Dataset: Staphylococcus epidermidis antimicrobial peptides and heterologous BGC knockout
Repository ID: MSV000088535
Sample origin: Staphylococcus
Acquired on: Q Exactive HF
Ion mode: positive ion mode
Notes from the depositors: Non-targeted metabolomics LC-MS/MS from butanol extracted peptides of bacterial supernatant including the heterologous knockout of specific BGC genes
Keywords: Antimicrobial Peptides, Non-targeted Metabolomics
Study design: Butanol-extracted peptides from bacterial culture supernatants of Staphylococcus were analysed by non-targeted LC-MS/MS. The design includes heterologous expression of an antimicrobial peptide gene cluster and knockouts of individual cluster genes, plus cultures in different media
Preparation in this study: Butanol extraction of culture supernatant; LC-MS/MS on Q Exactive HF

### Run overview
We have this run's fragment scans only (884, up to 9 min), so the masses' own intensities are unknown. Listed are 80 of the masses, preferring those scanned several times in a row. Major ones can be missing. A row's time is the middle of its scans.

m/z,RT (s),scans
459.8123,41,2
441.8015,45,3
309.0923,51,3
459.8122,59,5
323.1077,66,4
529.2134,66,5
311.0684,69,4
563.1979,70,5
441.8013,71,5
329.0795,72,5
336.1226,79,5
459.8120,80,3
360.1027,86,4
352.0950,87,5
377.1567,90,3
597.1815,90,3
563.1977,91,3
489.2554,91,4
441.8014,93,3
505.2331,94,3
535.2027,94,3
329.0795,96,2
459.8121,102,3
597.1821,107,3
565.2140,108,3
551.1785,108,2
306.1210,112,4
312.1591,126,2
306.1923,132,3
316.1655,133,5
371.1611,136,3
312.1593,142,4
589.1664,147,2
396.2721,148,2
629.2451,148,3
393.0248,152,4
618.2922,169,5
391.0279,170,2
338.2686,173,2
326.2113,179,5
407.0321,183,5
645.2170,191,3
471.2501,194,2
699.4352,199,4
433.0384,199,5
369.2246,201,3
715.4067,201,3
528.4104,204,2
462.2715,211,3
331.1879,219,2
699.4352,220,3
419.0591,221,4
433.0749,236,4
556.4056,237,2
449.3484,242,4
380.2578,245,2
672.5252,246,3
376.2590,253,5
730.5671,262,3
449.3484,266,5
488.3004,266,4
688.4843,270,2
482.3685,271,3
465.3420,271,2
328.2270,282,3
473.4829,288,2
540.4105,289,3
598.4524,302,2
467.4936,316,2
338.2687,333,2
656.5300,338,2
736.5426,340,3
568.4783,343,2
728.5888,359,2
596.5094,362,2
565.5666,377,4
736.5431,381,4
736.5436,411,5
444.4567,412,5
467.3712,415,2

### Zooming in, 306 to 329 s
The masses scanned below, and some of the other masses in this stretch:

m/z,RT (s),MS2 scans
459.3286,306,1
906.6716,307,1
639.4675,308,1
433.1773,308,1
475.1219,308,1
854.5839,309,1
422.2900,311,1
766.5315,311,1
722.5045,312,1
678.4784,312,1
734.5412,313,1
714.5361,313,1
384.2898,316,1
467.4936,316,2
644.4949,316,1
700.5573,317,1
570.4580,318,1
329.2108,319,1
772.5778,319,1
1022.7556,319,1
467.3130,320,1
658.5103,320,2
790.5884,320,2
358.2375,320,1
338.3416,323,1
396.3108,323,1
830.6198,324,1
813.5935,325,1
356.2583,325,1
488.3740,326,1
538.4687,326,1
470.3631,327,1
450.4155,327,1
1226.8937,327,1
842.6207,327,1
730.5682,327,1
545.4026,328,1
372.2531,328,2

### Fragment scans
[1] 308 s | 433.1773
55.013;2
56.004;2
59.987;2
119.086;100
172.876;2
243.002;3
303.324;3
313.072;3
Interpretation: Low-mass fragments fit 119.086 C9H11+. Formula candidates: C23H30O6P+ 0.27.

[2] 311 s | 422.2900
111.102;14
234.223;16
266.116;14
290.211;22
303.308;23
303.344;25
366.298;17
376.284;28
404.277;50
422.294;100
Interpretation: Best ion formula, uncertain: C24H40NO5+.

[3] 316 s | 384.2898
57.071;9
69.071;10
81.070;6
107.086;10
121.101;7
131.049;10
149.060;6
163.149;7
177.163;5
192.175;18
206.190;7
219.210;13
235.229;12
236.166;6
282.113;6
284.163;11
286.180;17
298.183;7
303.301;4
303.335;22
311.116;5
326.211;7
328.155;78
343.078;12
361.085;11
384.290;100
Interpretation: Peaks explained: 286.180 C18H24NO2+, 192.175 C13H22N+, 131.049 C9H7O+. Best ion formula, uncertain: C25H38NO2+.

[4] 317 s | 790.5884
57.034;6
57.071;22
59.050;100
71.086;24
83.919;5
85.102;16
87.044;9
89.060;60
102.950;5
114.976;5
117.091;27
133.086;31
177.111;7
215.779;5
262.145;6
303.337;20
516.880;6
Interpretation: Assigned ions: 133.086 C6H13O3+, 89.060 C4H9O2+, 59.050 C3H7O+. Ion C39H84NO14+, likely [M+NH4]+ of C39H80O14; structure open.
Structure candidates for C39H80O14 [M+NH4]+, most likely first:
  0.15 CCCCCCCCCCOCC(C)OCC(C)OCC(C)OCCOCCOCCOCCOCCOCCOCCOCCOCCOCCO (in silico)
  0.03 CCCCCCCCCCCCCOCCOCCOCCOCCOCCOCCOCCOCCOCCOCCOCCOCCOCCO
  0.82 other

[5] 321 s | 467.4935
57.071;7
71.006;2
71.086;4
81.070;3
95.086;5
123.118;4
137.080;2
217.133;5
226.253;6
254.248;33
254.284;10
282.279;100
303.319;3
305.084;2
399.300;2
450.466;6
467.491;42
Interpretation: Peaks explained: 226.253 C15H32N+, 95.086 C7H11+, 71.086 C5H11+, 57.071 C4H9+. Composition C30H63N2O+; not identified further.

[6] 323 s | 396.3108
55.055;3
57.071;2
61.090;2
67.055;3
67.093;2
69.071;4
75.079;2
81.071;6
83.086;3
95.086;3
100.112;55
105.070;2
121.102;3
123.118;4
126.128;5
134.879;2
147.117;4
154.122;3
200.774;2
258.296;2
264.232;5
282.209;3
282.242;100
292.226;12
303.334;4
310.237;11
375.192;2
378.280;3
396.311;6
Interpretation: Peaks explained: 126.128 C8H16N+, 123.118 C9H15+, 100.112 C6H14N+, 81.071 C6H9+. Composition C23H42NO4+; not identified further.

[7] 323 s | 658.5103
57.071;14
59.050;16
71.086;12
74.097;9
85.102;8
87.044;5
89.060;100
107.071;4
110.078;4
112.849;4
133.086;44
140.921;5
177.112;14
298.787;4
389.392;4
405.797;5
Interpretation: Fragments: 177.112 C8H17O4+, 133.086 C6H13O3+, 89.060 C4H9O2+, 59.050 C3H7O+. Ion C33H72NO11+, likely [M+NH4]+ of C33H68O11; structure open. Class: Organooxygen compounds.
Structure candidates for C33H68O11 [M+NH4]+, most likely first:
  0.22 C13-Alcohol-10-ethoxylate, CCCCCCCCCCCCCOCCOCCOCCOCCOCCOCCOCCOCCOCCOCCO
  0.20 CCCCCCCCCCCC(C)OCCOCCOCCOCCOCCOCCOCCOCCOCCOCCO
  0.05 CC(C)CCCCCCCCCCOCCOCCOCCOCCOCCOCCOCCOCCOCCOCCO
  0.53 other

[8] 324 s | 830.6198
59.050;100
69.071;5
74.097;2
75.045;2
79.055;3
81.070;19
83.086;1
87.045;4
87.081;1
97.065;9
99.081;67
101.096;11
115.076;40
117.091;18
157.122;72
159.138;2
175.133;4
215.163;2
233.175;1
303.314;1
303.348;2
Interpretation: Peaks explained: 157.122 C9H17O2+, 99.081 C6H11O+, 59.050 C3H7O+. Best ion formula, uncertain: C42H88NO14+.

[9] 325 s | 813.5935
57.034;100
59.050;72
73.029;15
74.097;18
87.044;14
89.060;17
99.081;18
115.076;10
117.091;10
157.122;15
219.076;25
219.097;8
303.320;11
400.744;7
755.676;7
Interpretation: Fragment formulas: 99.081 C6H11O+, 89.060 C4H9O2+, 87.044 C4H7O2+, 73.029 C3H5O2+, 59.050 C3H7O+, 57.034 C3H5O+. Best ion formula, uncertain: C42H85O14+. Class: Organooxygen compounds.
Structure candidates, most likely first:
  0.12 C=CCOCC(C)OCC(C)OCC(C)OCC(C)OCC(C)OCC(C)O as [2M+H]+
  0.11 CC(O)COC(C)COC(C)COC(C)COC(C)COC(C)COC(C)COC(C)COC(C)COC(C)COC(C)COC(C)COC(C)COC(C)CO as [M+H-H2O]+
  0.06 C=CCOC(C)COC(C)COC(C)COC(C)COC(C)COC(C)COC(C)COC(C)COC(C)COC(C)COC(C)COC(C)COC(C)CO as [M+H]+ (in silico)
  0.05 C=CCOCC(C)OCC(C)OCC(C)OCC(C)OCC(C)OCC(C)OCC(C)OCC(C)OCC(C)OCC(C)OCC(C)OCC(C)OCC(C)O as [M+H]+ (in silico)
  0.66 other

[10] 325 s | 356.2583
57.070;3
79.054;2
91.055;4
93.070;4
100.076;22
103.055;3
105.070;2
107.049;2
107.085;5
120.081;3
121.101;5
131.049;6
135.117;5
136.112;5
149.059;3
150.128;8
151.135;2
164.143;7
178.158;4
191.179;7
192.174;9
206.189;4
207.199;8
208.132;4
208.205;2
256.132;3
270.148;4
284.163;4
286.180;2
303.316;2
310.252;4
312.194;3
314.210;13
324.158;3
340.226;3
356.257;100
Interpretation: Low-mass fragments fit 150.128 C10H16N+, 131.049 C9H7O+, 107.085 C8H11+, 100.076 C5H10NO+, 91.055 C7H7+.

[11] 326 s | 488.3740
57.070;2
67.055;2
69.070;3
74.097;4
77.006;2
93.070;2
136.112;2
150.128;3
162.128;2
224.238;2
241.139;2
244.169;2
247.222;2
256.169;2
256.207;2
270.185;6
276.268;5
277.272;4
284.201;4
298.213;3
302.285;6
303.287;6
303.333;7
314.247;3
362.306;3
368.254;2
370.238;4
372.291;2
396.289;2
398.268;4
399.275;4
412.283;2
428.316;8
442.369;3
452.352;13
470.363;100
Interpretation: Assigned product ions: 428.316 C27H42NO3+, 302.285 C21H36N+, 270.185 C18H24NO+. Best ion formula, uncertain: C30H50NO4+.

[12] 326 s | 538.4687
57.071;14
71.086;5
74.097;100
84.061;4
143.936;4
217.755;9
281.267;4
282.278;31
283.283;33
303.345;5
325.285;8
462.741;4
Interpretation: Low-mass fragments fit 74.097 C4H12N+, 57.071 C4H9+.

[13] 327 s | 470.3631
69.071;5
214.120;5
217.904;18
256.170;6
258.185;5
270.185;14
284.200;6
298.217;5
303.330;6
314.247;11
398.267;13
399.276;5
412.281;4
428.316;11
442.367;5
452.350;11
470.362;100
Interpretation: Best ion formula, uncertain: C30H48NO3+. This ion alone may not settle the call.

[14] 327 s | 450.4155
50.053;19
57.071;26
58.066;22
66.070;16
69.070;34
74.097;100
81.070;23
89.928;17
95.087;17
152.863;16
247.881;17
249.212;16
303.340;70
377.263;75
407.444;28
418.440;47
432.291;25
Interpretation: Low-mass fragments fit 81.070 C6H9+, 74.097 C4H12N+, 69.070 C5H9+, 57.071 C4H9+.

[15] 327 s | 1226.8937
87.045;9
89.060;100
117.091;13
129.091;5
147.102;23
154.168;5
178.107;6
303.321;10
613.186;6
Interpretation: Low-mass fragments fit 147.102 C7H15O3+, 129.091 C7H13O2+, 117.091 C6H13O2+, 89.060 C4H9O2+, 87.045 C4H7O2+.

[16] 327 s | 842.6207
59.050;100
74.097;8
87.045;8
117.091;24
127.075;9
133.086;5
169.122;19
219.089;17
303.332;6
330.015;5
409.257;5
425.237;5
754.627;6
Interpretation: Low-mass fragments fit 133.086 C6H13O3+, 117.091 C6H13O2+, 87.045 C4H7O2+, 74.097 C4H12N+.

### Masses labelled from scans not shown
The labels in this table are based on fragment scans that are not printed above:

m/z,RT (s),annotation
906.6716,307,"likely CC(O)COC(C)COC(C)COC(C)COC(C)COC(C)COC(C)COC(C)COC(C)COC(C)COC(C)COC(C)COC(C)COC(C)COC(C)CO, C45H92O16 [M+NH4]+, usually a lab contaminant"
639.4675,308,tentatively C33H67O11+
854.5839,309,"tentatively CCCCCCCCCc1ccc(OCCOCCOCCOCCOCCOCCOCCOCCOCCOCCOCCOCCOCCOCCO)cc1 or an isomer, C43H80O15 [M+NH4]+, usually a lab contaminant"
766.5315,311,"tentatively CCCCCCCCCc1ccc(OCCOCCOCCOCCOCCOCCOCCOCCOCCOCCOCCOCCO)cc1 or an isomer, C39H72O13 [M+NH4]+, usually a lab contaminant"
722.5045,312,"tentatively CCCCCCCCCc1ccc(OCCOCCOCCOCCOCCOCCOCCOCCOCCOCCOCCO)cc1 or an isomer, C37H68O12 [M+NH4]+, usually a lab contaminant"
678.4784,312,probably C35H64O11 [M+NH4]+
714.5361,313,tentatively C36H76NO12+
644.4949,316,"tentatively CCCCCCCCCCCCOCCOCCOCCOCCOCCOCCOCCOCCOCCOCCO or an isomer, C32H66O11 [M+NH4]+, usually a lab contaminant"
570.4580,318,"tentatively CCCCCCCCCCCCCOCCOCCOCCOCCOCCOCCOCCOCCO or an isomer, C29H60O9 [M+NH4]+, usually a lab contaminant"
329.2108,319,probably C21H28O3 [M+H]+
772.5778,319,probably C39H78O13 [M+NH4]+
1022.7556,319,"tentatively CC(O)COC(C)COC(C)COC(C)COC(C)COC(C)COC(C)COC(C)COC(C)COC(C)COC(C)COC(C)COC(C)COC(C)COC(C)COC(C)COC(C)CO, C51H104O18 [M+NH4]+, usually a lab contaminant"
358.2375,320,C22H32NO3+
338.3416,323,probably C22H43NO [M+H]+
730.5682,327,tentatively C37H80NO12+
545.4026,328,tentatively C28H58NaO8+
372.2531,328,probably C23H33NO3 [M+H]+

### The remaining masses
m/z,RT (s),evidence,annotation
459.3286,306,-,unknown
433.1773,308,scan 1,unknown
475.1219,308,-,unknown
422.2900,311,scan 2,tentatively C24H40NO5+
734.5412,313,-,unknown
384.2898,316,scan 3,tentatively C25H38NO2+
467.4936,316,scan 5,probably C30H63N2O+
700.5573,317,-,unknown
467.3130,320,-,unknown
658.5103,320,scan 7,probably C33H68O11 [M+NH4]+
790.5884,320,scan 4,probably C39H80O14 [M+NH4]+
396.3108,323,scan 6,probably C23H42NO4+
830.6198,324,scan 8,tentatively C42H88NO14+
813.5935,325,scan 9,tentatively C42H85O14+
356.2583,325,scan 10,unknown
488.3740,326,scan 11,tentatively C30H50NO4+
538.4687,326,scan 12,unknown
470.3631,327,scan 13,tentatively C30H48NO3+
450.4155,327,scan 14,unknown
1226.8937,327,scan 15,unknown
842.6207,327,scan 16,unknown